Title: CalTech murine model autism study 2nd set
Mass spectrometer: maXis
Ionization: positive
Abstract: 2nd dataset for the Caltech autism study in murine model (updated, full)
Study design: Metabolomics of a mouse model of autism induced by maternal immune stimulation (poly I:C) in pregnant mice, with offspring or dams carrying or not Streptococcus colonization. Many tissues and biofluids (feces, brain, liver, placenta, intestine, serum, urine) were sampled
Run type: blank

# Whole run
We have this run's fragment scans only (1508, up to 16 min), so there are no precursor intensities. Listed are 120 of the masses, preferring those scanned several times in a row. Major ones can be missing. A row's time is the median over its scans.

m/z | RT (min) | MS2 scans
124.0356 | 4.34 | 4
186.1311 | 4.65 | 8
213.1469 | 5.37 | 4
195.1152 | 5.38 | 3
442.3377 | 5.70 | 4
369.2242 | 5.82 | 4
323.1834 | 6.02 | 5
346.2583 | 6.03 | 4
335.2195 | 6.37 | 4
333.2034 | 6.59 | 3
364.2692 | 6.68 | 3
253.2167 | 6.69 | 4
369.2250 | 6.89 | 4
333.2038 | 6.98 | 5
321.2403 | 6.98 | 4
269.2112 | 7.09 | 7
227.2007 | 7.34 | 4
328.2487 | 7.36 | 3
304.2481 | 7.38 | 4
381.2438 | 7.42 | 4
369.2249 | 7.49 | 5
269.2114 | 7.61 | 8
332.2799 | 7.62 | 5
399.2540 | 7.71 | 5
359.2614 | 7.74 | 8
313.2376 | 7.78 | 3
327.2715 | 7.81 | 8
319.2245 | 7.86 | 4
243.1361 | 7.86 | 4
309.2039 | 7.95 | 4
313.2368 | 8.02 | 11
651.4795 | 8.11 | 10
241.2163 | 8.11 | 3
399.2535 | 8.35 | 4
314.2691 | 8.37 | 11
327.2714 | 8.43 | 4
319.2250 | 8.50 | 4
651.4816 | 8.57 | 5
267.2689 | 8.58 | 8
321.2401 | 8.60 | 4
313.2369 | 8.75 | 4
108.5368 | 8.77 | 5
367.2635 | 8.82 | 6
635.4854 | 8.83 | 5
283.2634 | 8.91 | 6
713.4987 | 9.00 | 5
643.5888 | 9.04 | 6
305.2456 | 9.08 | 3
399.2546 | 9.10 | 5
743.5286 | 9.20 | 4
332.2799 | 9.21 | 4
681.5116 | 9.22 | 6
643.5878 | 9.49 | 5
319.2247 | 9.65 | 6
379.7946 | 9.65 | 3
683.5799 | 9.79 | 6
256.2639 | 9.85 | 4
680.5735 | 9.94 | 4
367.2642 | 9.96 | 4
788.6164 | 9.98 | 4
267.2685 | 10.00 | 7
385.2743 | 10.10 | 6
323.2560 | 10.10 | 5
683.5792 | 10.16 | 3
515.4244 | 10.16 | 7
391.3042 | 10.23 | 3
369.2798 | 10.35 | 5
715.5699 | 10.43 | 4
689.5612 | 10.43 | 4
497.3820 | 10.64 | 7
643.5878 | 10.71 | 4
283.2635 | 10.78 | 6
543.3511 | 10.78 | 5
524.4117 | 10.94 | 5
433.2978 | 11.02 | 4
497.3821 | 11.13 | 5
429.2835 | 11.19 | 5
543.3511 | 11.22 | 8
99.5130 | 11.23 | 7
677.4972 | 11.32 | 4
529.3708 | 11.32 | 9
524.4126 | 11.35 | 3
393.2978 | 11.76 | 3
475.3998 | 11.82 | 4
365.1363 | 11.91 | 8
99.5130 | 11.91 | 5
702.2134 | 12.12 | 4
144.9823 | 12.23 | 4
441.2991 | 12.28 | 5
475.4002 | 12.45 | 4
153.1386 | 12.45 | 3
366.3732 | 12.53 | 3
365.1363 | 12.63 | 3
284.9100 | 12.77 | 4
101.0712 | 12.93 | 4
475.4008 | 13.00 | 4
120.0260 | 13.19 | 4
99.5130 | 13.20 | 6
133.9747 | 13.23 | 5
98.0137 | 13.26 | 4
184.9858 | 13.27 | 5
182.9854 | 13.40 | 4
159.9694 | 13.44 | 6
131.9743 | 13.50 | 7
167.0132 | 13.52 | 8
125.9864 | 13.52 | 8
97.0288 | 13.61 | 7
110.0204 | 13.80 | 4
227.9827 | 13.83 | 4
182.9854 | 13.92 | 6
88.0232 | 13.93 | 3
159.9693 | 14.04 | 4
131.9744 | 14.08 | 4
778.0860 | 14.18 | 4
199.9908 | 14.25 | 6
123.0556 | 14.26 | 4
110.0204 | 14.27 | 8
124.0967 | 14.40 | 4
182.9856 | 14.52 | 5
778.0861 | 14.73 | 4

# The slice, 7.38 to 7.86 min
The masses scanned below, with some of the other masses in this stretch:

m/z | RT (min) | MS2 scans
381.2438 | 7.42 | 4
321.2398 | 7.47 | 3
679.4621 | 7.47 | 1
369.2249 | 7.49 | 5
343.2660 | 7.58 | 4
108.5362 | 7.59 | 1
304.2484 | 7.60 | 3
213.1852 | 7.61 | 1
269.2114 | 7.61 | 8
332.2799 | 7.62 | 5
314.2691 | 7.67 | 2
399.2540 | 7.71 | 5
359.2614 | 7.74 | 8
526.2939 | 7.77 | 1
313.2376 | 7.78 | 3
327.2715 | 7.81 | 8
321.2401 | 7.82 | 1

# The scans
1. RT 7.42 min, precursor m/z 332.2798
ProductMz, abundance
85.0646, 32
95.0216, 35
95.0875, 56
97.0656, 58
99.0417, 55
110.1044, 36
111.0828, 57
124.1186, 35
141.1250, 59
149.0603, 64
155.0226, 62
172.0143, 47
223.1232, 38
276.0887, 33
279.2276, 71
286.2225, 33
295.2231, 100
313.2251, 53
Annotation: Small ions: 97.0656 C6H9O+. Formula: undetermined. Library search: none.

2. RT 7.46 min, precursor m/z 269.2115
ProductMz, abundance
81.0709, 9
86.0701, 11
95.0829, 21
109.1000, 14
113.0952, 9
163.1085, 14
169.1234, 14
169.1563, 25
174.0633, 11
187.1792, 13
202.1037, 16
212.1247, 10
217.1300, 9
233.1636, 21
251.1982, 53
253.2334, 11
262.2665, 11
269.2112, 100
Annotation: Tentative composition C16H29O3+.

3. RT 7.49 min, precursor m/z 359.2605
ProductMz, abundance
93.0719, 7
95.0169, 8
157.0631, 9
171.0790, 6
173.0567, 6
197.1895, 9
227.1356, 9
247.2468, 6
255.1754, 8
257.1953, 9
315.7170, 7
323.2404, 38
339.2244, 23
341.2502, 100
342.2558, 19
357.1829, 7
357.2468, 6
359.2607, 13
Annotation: Neutral losses: H2O to 341.2502, 2 H2O to 323.2404. Assigned ions: 341.2502 C23H33O2+, 197.1895 C13H25O+. Tentative composition C23H35O3+.

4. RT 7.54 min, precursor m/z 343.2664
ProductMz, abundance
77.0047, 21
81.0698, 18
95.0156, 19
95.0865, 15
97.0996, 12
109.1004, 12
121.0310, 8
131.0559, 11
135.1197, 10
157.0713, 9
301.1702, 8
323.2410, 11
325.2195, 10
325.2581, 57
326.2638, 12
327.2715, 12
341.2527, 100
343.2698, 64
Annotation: Small ions: 95.0865 C7H11+, 81.0698 C6H9+. Ranked ion formulas (unconfirmed): C20H39O2S+, score 0.19. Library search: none.

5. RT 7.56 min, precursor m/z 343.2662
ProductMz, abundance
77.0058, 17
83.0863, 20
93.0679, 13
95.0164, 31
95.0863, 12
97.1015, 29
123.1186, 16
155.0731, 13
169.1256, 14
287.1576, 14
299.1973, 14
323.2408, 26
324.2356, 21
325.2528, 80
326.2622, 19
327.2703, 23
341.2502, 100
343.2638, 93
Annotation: Small ions: 97.1015 C7H13+, 95.0863 C7H11+, 83.0863 C6H11+. Formula: undetermined. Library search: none.

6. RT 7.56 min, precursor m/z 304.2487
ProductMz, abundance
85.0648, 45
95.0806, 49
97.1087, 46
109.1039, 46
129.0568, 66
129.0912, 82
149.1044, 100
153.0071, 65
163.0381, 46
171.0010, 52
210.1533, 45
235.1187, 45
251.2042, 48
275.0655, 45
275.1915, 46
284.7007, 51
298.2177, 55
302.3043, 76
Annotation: Tentative composition C16H34NO4+. Much of the strong signal is not assigned to this ion.

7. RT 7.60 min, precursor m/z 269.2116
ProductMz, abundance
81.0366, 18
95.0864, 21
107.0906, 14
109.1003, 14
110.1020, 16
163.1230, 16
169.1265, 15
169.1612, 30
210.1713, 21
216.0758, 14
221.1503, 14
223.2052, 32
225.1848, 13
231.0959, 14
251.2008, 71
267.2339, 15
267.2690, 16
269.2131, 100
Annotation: Neutral losses: H2O to 251.2008, CH2O2 to 223.2052. Assigned ions: 251.2008 C16H27O2+, 225.1848 C14H25O2+, 223.2052 C15H27O+, 109.1003 C8H13+, 95.0864 C7H11+. The ion is C16H29O3+.

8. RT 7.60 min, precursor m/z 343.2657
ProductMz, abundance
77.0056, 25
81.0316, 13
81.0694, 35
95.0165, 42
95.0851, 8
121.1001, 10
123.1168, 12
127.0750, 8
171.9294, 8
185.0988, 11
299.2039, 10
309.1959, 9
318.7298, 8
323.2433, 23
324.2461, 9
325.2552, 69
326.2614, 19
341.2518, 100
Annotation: Neutral losses: H2O to 325.2552. Small ions: 123.1168 C9H15+. Ranked ion formulas (unconfirmed): C20H39O2S+, score 0.10. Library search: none.

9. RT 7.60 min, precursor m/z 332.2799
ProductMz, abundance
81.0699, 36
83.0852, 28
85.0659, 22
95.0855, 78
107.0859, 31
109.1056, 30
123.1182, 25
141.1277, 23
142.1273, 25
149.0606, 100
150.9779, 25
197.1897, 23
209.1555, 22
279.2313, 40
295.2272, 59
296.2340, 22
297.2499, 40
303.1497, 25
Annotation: Assigned ions: 279.2313 C18H31O2+, 95.0855 C7H11+. Tentative composition C18H38NO4+.

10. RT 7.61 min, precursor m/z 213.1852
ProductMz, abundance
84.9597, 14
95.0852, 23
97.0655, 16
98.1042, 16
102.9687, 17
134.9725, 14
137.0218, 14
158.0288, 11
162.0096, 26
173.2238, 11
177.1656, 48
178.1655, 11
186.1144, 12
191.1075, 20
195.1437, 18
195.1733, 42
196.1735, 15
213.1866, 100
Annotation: Ion C13H25O2+, likely [M+H]+ of C13H24O2; structure open.

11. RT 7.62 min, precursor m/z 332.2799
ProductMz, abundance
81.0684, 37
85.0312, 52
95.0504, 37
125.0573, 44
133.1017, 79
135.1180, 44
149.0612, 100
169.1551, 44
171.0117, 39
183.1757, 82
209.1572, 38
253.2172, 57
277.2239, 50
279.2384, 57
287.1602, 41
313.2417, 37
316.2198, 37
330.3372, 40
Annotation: Tentative composition C18H38NO4+. Much of the strong signal is not assigned to this ion.

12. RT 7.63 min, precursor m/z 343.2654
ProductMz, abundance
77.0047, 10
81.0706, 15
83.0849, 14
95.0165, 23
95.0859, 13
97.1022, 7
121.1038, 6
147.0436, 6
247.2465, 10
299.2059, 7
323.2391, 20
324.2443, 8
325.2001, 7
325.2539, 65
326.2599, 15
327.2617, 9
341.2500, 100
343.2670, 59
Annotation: Neutral losses: H2O to 325.2539. Small ions: 97.1022 C7H13+, 95.0859 C7H11+, 83.0849 C6H11+, 81.0706 C6H9+. Ranked ion formulas (unconfirmed): C23H35O2+, score 0.86. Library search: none.

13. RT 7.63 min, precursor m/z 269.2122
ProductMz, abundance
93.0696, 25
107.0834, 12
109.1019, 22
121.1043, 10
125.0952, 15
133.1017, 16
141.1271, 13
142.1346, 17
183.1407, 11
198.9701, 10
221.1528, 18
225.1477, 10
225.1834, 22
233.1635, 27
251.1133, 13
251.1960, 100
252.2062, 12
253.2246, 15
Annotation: Small ions: 109.1019 C8H13+, 93.0696 C7H9+. Formula: undetermined. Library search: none.

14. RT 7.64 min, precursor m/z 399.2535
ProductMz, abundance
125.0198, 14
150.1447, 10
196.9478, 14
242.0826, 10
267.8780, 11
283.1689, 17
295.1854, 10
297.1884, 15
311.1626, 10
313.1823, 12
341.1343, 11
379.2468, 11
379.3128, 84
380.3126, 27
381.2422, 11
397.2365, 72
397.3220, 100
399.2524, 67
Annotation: Neutral losses: H2O to 381.2422, HF to 379.2468. Formula: undetermined. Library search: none.

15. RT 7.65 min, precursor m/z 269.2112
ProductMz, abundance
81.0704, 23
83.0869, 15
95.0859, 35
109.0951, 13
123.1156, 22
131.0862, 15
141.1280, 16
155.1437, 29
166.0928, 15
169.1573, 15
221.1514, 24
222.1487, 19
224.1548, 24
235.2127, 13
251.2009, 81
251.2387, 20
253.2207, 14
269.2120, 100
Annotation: Neutral losses: H2O to 251.2009. The ion is C16H29O3+.

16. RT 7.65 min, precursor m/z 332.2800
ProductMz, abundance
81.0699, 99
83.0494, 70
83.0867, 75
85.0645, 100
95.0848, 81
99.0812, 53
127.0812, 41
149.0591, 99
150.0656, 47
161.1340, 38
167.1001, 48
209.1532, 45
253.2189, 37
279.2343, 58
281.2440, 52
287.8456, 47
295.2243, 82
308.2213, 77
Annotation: Tentative composition C18H38NO4+. Much of the strong signal is not assigned to this ion.

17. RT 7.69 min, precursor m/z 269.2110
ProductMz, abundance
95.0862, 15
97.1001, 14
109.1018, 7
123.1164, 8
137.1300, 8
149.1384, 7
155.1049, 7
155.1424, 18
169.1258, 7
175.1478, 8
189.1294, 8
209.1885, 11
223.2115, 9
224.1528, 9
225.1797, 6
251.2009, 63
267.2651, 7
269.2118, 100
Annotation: Fragments: 251.2009 C16H27O2+, 175.1478 C13H19+, 155.1424 C10H19O+, 123.1164 C9H15+, 97.1001 C7H13+, 95.0862 C7H11+. The ion is C16H29O3+.

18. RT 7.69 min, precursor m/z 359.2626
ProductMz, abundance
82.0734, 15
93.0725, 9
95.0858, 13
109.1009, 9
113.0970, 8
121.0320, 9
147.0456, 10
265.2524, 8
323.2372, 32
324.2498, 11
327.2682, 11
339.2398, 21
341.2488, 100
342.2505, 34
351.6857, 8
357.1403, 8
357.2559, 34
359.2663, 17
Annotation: Small ions: 113.0970 C7H13O+, 109.1009 C8H13+, 95.0858 C7H11+. Formula: undetermined. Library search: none.

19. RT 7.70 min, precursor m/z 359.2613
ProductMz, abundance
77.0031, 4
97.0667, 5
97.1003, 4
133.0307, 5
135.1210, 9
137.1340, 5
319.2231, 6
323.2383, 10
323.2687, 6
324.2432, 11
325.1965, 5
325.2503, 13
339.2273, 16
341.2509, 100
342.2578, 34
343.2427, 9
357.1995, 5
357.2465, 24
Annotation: Neutral losses: H2O to 341.2509. Ranked ion formulas (unconfirmed): C20H39O3S+, score 0.66. The first would be C20H38O3S as [M+H]+. If C20H39O3S+: fragments: 341.2509 C20H37O2S+, 97.1003 C7H13+. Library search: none.

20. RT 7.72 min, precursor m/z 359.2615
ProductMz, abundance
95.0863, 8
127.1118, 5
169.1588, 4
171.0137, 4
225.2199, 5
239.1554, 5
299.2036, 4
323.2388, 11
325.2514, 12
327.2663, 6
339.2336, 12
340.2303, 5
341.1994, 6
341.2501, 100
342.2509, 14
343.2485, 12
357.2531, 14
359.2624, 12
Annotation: Neutral losses: H2O to 341.2501, 2 H2O to 323.2388. Small ions: 95.0863 C7H11+. Ranked ion formulas (unconfirmed): C20H39O3S+, score 0.32. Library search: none.

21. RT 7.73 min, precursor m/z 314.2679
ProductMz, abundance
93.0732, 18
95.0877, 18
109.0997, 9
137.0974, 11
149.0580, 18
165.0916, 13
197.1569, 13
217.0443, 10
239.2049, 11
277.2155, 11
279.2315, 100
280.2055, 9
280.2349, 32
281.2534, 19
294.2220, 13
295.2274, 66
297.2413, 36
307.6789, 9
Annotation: Neutral losses: NH3 to 297.2413, H2O + NH3 to 279.2315. Fragment formulas: 297.2413 C18H33O3+, 279.2315 C18H31O2+, 165.0916 C10H13O2+, 137.0974 C9H13O+. Tentative composition C18H36NO3+.

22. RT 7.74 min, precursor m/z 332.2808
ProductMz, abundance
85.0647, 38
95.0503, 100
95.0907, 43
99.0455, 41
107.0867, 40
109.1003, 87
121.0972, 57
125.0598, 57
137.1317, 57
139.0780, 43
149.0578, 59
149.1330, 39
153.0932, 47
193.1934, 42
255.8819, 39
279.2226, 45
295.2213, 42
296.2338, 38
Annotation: Tentative composition C18H38NO4+. A better scan would help confirm this.

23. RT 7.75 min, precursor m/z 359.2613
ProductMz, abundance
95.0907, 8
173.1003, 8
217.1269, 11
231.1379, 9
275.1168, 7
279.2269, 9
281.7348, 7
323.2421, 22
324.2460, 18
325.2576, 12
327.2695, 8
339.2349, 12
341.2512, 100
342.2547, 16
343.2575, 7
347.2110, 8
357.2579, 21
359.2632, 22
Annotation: Neutral losses: H2O to 341.2512, 2 H2O to 323.2421. Ranked ion formulas (unconfirmed): C20H39O3S+, score 0.57. The first would be C20H38O3S as [M+H]+. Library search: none.

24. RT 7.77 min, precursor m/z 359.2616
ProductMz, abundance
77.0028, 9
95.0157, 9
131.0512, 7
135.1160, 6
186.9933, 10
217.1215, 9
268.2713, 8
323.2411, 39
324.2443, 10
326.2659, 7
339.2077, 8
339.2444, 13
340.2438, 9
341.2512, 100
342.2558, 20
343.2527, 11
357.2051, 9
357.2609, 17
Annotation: Neutral losses: H2O to 341.2512, 2 H2O to 323.2411. Ranked ion formulas (unconfirmed): C20H39O3S+, score 0.48. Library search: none.

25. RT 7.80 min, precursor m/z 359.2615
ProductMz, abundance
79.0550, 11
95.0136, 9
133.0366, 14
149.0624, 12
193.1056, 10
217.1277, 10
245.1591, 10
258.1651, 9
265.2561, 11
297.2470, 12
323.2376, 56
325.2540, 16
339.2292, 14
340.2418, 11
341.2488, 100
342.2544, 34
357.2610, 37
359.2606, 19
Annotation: Small ions: 95.0136 C5H3O2+, 79.0550 C6H7+. Formula: undetermined. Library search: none.

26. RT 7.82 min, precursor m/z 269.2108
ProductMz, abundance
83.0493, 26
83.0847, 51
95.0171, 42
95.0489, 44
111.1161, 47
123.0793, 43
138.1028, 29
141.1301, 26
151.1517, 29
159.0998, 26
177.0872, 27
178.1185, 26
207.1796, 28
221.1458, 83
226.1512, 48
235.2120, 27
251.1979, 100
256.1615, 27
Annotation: Small ions: 111.1161 C8H15+, 83.0847 C6H11+. Formula: undetermined. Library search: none.

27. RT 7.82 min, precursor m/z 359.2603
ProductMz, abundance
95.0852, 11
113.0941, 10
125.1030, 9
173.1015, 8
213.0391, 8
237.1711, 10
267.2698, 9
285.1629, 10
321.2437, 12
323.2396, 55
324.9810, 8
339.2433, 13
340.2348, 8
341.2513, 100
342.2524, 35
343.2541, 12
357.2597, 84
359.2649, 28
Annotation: Neutral losses: H2O to 341.2513, 2 H2O to 323.2396. Tentative composition C23H35O3+.

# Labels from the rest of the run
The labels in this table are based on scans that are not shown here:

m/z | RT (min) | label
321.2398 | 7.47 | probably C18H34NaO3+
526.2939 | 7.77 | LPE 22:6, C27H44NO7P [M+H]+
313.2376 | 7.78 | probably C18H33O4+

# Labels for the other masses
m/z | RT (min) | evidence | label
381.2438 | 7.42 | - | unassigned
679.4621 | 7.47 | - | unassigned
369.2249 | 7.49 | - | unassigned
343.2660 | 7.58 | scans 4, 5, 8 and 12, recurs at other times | unassigned (perhaps background, or a peak's tail)
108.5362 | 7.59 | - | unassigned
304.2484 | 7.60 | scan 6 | tentatively C16H34NO4+ (the spectrum may be mixed)
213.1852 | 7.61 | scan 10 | probably C13H24O2 [M+H]+
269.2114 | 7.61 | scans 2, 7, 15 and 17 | tentatively C16H29O3+
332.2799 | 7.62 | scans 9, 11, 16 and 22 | tentatively C18H38NO4+
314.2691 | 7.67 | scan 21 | tentatively C18H36NO3+
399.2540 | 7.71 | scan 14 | unassigned
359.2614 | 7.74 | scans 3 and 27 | tentatively C23H35O3+
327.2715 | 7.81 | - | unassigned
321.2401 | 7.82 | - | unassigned